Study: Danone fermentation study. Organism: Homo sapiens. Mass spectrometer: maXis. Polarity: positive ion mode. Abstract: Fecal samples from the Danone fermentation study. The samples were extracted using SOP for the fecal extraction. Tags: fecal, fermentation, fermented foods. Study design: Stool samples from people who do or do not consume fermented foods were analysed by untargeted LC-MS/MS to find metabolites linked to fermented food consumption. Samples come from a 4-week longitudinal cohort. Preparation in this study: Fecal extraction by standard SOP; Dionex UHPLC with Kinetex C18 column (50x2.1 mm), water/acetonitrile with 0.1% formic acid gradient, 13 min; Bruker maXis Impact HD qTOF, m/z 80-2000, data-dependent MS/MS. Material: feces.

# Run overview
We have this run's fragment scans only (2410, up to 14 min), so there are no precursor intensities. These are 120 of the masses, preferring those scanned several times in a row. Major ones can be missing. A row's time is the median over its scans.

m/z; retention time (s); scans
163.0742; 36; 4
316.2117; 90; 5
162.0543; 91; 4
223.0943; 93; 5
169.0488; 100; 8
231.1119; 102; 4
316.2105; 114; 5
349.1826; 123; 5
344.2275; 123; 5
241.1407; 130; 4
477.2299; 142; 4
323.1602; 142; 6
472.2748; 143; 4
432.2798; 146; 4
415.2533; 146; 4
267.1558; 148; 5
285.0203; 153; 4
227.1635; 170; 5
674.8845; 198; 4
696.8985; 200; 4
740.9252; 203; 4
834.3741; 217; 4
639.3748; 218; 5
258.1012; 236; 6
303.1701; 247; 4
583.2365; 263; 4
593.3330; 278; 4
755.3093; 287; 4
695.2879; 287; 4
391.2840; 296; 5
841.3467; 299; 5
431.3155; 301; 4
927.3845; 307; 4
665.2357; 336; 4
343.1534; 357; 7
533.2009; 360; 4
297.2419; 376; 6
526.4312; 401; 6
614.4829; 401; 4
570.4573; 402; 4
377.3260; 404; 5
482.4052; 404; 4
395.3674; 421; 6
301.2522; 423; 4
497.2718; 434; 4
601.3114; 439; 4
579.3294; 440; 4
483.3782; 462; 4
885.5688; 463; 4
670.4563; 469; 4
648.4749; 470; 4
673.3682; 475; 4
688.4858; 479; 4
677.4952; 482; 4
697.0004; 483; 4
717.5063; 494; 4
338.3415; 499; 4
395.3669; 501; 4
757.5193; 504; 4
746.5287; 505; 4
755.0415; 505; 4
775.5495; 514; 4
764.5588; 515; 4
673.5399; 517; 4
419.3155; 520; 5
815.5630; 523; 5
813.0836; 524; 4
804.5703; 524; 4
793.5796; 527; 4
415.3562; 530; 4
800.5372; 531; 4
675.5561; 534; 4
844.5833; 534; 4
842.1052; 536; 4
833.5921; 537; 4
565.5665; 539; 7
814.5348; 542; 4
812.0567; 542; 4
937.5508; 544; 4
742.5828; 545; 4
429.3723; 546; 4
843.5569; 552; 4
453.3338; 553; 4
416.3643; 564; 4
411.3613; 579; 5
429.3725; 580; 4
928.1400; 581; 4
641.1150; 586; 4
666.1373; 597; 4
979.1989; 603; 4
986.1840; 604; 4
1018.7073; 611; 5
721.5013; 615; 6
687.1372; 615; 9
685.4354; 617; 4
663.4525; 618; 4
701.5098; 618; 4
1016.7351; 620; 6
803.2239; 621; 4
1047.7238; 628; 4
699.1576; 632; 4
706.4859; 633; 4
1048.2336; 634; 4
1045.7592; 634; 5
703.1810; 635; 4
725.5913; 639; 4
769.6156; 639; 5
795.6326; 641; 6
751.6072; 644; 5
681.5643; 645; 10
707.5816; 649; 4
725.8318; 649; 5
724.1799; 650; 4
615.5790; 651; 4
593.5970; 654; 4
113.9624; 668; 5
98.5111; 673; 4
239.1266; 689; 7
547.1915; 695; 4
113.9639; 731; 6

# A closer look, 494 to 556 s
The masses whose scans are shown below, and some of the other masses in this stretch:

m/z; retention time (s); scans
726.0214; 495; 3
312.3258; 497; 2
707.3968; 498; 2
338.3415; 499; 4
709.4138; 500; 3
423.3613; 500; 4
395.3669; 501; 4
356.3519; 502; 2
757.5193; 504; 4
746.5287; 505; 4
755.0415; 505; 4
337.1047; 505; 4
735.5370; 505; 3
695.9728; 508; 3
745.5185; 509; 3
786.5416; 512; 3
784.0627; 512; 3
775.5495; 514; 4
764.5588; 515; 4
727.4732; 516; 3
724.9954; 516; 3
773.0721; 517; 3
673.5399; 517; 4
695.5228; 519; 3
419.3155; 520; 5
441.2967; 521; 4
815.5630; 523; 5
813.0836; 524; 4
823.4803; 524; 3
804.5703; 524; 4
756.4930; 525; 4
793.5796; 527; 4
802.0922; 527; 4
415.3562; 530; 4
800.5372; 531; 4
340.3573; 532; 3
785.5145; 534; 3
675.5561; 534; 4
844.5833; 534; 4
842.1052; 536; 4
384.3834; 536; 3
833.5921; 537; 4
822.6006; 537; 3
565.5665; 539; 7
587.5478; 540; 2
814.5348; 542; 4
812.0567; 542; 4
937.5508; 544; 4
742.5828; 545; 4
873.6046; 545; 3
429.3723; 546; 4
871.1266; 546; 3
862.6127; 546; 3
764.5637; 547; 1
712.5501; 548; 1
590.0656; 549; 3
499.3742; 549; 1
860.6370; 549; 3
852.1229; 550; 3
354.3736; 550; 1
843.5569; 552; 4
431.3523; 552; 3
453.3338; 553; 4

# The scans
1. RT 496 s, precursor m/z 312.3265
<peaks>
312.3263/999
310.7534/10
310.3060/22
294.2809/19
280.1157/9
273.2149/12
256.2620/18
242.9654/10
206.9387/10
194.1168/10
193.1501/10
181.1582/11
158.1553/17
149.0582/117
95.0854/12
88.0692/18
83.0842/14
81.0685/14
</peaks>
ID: Best ion formula, uncertain: C20H42NO+. A better scan would help confirm this.

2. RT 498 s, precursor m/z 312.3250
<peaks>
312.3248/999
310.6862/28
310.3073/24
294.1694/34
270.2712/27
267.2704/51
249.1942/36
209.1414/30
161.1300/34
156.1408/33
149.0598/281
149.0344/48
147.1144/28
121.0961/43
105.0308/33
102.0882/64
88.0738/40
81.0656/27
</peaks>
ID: Best ion formula, uncertain: C20H42NO+. A better scan would help confirm this.

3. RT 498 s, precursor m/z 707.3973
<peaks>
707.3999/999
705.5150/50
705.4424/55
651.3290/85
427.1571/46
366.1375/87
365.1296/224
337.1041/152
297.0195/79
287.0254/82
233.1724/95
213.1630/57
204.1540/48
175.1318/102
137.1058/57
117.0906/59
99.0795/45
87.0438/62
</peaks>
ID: Fragments with one fitting formula: 87.0438 C4H7O2+. No confident formula. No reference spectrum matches.

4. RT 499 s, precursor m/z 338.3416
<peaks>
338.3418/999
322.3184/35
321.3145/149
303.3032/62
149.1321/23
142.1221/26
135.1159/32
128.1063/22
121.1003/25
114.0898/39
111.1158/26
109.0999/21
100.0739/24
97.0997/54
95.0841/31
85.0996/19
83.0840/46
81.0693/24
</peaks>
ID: Tentatively the lipid FA 22:1 amide (C22H43NO, [M+H]+).
Peak formulas, by exact mass:
  81.0693 C6H9+
  111.1158 C8H15+
  121.1003 C9H13+
  128.1063 C7H14NO+
  135.1159 C10H15+
  142.1221 C8H16NO+ (loss of C14H28)
  149.1321 C11H17+
  303.3032 C22H39+ (loss of H2O + NH3)
  321.3145 C22H41O+ (loss of NH3)
  338.3418 C22H44NO+ (precursor)

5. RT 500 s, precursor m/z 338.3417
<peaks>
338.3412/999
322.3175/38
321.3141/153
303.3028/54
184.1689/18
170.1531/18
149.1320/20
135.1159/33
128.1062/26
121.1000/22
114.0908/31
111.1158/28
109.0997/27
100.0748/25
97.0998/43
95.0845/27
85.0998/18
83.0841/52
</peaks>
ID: Likely the lipid FA 22:1 amide (C22H43NO, [M+H]+). A better scan would help confirm this.
Peak formulas, by exact mass:
  95.0845 C7H11+
  100.0748 C5H10NO+
  111.1158 C8H15+
  114.0908 C6H12NO+
  121.1000 C9H13+
  128.1062 C7H14NO+
  135.1159 C10H15+
  149.1320 C11H17+
  170.1531 C10H20NO+ (loss of C12H24)
  184.1689 C11H22NO+ (loss of C11H22)
  303.3028 C22H39+ (loss of H2O + NH3)
  321.3141 C22H41O+ (loss of NH3)
  338.3412 C22H44NO+ (precursor)

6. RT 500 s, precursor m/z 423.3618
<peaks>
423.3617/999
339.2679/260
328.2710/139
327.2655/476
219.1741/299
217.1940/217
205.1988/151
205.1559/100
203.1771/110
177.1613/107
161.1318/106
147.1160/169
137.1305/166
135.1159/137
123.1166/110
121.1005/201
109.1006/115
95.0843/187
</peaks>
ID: C30H47O+; most likely C30H46O as [M+H]+. No structure assigned.
Peak formulas, by exact mass:
  109.1006 C8H13+
  121.1005 C9H13+
  123.1166 C9H15+
  135.1159 C10H15+
  147.1160 C11H15+
  161.1318 C12H17+
  217.1940 C16H25+
  219.1741 C15H23O+
  339.2679 C24H35O+ (loss of C6H12)
  423.3617 C30H47O+ (precursor)

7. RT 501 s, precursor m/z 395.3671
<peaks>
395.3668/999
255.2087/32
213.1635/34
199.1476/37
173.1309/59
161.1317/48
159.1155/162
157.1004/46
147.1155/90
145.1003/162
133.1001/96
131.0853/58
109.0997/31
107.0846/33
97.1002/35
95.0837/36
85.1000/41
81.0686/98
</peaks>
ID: Composition C29H47+; not identified further. A better scan would help confirm this.
Possible structures (probability):
  0.11 Ikshusterol, CCC(CCC(C)C1CCC2C3C(O)C=C4CC(O)CCC4(C)C3CCC12C)C(C)C as [M+H-2H2O]+
  0.10 CC=C(CCC(C)C1CCC2C3CC=C4C=CCCC4(C)C3CCC12C)C(C)C as [M+H]+
  0.06 CCC(C=CC(C)C1CCC2C3CC=C4C=CCCC4(C)C3CCC12C)C(C)C as [M+H]+
  0.04 Stigmast-4-ene-3,6-diol, CCC(CCC(C)C1CCC2C3CC(O)C4=CC(O)CCC4(C)C3CCC12C)C(C)C as [M+H-2H2O]+
  0.69 not listed
Peak formulas, by exact mass:
  97.1002 C7H13+
  107.0846 C8H11+
  131.0853 C10H11+
  133.1001 C10H13+
  145.1003 C11H13+
  157.1004 C12H13+
  161.1317 C12H17+
  199.1476 C15H19+ (loss of C14H28)
  213.1635 C16H21+ (loss of C13H26)
  395.3668 C29H47+ (precursor)

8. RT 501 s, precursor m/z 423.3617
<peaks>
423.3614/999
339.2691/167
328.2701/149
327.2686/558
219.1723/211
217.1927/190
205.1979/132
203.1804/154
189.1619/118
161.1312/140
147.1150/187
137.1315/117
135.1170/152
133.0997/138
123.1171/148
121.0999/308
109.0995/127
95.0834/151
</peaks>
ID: Composition C30H47O+; not identified further. A better scan would help confirm this.

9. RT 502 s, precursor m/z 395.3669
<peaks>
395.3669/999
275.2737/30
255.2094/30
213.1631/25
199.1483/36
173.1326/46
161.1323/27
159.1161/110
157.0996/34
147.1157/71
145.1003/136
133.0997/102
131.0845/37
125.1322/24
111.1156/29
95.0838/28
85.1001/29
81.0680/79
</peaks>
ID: Best ion formula, uncertain: C29H47+. Class: Steroids and steroid derivatives.
Possible structures (probability):
  0.19 Ikshusterol, CCC(CCC(C)C1CCC2C3C(O)C=C4CC(O)CCC4(C)C3CCC12C)C(C)C as [M+H-2H2O]+
  0.04 Stigmast-4-ene-3,6-diol, CCC(CCC(C)C1CCC2C3CC(O)C4=CC(O)CCC4(C)C3CCC12C)C(C)C as [M+H-2H2O]+
  0.04 CCC(CCC(C)C1CCC2C3C=CC4=CC=CCC4(C)C3CCC12C)C(C)C as [M+H]+
  0.73 not listed
Peak formulas, by exact mass:
  85.1001 C6H13+
  125.1322 C9H17+
  131.0845 C10H11+
  145.1003 C11H13+
  147.1157 C11H15+
  159.1161 C12H15+
  161.1323 C12H17+
  173.1326 C13H17+
  199.1483 C15H19+ (loss of C14H28)
  213.1631 C16H21+ (loss of C13H26)
  255.2094 C19H27+ (loss of C10H20)
  275.2737 C20H35+ (loss of C9H12)
  395.3669 C29H47+ (precursor)

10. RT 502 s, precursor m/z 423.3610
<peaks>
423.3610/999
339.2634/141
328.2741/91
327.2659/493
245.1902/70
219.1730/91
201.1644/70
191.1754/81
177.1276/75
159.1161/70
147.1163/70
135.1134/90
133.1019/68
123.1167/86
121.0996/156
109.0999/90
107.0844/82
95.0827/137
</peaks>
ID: C30H47O+; most likely C30H46O as [M+H]+. No structure assigned.

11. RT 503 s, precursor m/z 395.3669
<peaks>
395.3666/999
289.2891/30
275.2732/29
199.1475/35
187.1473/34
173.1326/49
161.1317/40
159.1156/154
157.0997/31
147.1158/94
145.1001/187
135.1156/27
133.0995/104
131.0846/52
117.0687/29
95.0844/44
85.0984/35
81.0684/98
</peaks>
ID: Composition C29H47+; not identified further. A better scan would help confirm this.
Possible structures (probability):
  0.11 Ikshusterol, CCC(CCC(C)C1CCC2C3C(O)C=C4CC(O)CCC4(C)C3CCC12C)C(C)C as [M+H-2H2O]+
  0.10 CC=C(CCC(C)C1CCC2C3CC=C4C=CCCC4(C)C3CCC12C)C(C)C as [M+H]+
  0.06 CCC(C=CC(C)C1CCC2C3CC=C4C=CCCC4(C)C3CCC12C)C(C)C as [M+H]+
  0.04 Stigmast-4-ene-3,6-diol, CCC(CCC(C)C1CCC2C3CC(O)C4=CC(O)CCC4(C)C3CCC12C)C(C)C as [M+H-2H2O]+
  0.69 not listed
Peak formulas, by exact mass:
  131.0846 C10H11+
  135.1156 C10H15+
  145.1001 C11H13+
  147.1158 C11H15+
  159.1156 C12H15+
  161.1317 C12H17+
  173.1326 C13H17+
  187.1473 C14H19+
  199.1475 C15H19+ (loss of C14H28)
  275.2732 C20H35+ (loss of C9H12)
  289.2891 C21H37+ (loss of C8H10)
  395.3666 C29H47+ (precursor)

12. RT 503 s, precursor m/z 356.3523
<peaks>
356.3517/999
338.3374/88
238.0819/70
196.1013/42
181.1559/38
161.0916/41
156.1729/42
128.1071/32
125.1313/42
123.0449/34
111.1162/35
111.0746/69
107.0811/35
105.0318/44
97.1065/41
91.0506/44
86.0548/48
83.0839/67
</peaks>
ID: Best ion formula, uncertain: C22H46NO2+.

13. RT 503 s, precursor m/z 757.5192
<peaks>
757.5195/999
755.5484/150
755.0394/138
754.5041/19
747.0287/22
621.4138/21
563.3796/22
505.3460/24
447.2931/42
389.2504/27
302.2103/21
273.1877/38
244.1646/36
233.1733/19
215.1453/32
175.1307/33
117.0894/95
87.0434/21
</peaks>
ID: Best ion formula, uncertain: C41H75NO9P+. The selected precursor is its M+1 isotope peak.

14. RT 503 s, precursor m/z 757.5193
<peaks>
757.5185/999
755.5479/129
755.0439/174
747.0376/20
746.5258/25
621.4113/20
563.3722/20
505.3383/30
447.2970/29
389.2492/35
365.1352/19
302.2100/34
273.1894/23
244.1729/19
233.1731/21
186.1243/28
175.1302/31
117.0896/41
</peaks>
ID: Best ion formula, uncertain: C41H75NO9P+. The selected precursor is its M+1 isotope peak.

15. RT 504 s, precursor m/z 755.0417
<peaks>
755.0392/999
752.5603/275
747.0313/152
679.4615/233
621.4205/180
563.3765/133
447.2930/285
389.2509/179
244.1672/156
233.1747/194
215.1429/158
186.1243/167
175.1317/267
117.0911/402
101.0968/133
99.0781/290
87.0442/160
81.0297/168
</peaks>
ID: Fragments with one fitting formula: 117.0911 C6H13O2+, 87.0442 C4H7O2+. No confident formula. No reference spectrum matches.

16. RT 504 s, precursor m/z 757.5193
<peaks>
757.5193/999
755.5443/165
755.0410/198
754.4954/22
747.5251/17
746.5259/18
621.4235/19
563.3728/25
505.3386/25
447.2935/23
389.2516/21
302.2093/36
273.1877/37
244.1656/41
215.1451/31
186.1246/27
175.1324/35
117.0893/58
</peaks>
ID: Best ion formula, uncertain: C41H75NO9P+. The selected precursor is its M+1 isotope peak.

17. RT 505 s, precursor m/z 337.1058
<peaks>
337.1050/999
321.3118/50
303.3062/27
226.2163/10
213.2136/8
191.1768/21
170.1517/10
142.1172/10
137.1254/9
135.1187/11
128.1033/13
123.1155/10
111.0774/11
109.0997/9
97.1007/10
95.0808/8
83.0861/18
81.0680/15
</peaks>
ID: Best ion formula, uncertain: C18H18NaO5+. A better scan would help confirm this.

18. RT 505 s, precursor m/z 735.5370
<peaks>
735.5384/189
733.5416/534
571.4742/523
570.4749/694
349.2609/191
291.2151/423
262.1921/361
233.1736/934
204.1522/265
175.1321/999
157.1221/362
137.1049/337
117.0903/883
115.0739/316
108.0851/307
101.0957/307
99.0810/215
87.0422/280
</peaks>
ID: Fragments with one fitting formula: 157.1221 C9H17O2+, 99.0810 C6H11O+. No confident formula. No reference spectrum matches.

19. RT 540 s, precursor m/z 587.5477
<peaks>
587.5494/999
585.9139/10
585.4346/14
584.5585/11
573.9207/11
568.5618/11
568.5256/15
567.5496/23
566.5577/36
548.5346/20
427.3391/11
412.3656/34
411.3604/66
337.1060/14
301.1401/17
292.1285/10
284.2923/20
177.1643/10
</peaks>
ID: Composition C36H72N2NaO2+; not identified further. This ion alone may not settle the call.

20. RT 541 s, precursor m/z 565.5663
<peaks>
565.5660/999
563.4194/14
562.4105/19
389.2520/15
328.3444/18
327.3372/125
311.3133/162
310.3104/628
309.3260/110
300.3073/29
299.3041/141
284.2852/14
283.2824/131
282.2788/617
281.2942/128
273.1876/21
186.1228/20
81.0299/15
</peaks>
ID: Likely N-[2-(hexadecanoylamino)ethyl]octadecanamide, CCCCCCCCCCCCCCCCCC(=O)NCCNC(=O)CCCCCCCCCCCCCCC or a close isomer (C36H72N2O2, [M+H]+). Class: Fatty Acyls.
Peak formulas, by exact mass:
  281.2942 C18H37N2+
  282.2788 C18H36NO+
  299.3041 C18H39N2O+
  309.3260 C20H41N2+
  310.3104 C20H40NO+
  327.3372 C20H43N2O+
  565.5660 C36H73N2O2+ (precursor)

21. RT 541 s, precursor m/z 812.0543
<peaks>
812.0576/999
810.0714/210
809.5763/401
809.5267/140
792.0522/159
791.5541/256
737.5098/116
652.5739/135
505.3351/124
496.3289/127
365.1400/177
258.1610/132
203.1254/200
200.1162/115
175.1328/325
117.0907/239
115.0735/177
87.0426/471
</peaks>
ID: No confident formula. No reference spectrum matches.

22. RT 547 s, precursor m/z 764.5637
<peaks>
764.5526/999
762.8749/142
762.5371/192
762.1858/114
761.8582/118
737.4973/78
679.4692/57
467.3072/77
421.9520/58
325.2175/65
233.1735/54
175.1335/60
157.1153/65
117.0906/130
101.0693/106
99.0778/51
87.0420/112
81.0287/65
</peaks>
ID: Best ion formula, uncertain: C42H79NNaO9+. This ion alone may not settle the call.

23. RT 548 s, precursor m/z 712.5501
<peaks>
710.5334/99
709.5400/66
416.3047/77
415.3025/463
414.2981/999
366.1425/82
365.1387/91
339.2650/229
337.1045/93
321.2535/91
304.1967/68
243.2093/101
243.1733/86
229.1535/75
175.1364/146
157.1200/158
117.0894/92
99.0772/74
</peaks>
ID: [M+H]+ of C44H73NO6; a weak lead is CCCCCC=CCC=CCCCCCCCC(=O)OC1CCC2(C)C(CCC3C2CC(O)C2(C)C(C(C)CCC(=O)NCC(=O)O)CCC32)C1 or something close to it. A better scan would help confirm this.
Peak formulas, by exact mass:
  243.1733 C17H23O+
  243.2093 C18H27+
  414.2981 C26H40NO3+

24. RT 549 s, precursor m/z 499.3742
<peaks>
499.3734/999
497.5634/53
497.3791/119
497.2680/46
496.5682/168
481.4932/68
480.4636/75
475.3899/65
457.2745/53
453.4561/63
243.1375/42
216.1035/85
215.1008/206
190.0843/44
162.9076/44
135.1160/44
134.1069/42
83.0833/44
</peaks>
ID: Best ion formula, uncertain: C30H52NaO4+. A better scan would help confirm this.

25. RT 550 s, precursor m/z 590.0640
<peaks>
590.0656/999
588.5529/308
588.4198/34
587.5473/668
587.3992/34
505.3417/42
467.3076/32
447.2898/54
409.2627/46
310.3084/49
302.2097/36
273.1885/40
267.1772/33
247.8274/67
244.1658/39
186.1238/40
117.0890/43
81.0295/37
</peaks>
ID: Reads as inorganic or metal-containing ion.

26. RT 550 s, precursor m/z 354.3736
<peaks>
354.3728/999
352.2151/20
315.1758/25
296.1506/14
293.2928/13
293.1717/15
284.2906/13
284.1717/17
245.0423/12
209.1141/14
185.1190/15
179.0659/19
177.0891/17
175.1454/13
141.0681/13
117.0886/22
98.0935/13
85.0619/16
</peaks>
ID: Best ion formula, uncertain: C23H48NO+. A better scan would help confirm this.

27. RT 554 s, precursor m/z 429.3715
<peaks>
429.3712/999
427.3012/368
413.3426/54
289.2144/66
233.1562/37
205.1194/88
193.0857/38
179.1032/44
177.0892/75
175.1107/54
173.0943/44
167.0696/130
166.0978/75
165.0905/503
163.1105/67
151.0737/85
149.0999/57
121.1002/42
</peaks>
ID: Composition C29H49O2+; not identified further.

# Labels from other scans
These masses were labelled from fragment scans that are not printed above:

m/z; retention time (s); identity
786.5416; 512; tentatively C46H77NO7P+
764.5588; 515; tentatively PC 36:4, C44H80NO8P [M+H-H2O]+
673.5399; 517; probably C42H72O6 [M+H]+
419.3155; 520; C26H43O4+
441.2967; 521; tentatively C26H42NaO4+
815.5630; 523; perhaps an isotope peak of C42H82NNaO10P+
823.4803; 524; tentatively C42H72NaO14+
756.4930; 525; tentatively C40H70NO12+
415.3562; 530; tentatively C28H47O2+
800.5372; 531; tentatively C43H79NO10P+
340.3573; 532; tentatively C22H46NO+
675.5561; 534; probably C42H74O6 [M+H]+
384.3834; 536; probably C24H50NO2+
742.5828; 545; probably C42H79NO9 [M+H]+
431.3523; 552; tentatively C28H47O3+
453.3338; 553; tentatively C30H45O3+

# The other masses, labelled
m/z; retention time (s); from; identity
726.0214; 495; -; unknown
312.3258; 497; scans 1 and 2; tentatively C20H42NO+
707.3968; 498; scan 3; unknown
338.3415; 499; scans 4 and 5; likely FA 22:1 amide, C22H43NO [M+H]+, usually a lab contaminant
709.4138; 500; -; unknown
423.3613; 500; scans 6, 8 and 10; probably C30H46O [M+H]+
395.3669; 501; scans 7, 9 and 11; probably C29H47+
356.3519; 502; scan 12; tentatively C22H46NO2+
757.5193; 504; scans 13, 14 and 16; perhaps an isotope peak of C41H75NO9P+
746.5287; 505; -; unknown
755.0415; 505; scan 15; unknown
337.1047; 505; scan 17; tentatively C18H18NaO5+
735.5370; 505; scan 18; unknown
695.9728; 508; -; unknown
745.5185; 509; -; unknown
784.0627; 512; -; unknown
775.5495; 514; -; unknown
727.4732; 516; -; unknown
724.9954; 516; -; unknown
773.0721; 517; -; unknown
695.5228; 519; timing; probably [M+Na]+ of the molecule that gives 673.5399 (C42H72O6)
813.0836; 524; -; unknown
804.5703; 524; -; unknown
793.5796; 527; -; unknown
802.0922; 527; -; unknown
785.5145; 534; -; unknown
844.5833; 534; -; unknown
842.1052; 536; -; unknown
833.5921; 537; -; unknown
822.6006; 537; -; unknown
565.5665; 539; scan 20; likely N-[2-(hexadecanoylamino)ethyl]octadecanamide or an isomer, C36H72N2O2 [M+H]+, usually a lab contaminant
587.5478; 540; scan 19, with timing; probably [M+Na]+ of the molecule that gives 565.5665 (likely N-[2-(hexadecanoylamino)ethyl]octadecanamide or an isomer), usually a lab contaminant
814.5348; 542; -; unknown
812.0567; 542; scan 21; unknown
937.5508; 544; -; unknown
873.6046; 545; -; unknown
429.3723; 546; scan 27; probably C29H49O2+
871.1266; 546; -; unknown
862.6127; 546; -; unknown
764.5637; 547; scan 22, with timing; probably [M+Na]+ of the molecule that gives 742.5828 (C42H79NO9)
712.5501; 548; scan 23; tentatively CCCCCC=CCC=CCCCCCCCC(=O)OC1CCC2(C)C(CCC3C2CC(O)C2(C)C(C(C)CCC(=O)NCC(=O)O)CCC32)C1 or an isomer, C44H73NO6 [M+H]+
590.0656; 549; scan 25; probably an inorganic or metal-containing ion
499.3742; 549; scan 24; tentatively C30H52NaO4+
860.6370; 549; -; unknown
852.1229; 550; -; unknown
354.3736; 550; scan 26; tentatively C23H48NO+
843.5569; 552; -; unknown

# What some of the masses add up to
- At 517 s, 2 masses probably come from one molecule, C42H72O6: 673.5399 [M+H]+ and 695.5228 [M+Na]+.
- At 539 s, 2 masses probably come from one molecule, likely N-[2-(hexadecanoylamino)ethyl]octadecanamide or an isomer (C36H72N2O2), usually a lab contaminant: 565.5665 [M+H]+ and 587.5478 [M+Na]+.
- At 545 s, 2 masses probably come from one molecule, C42H79NO9: 742.5828 [M+H]+ and 764.5637 [M+Na]+.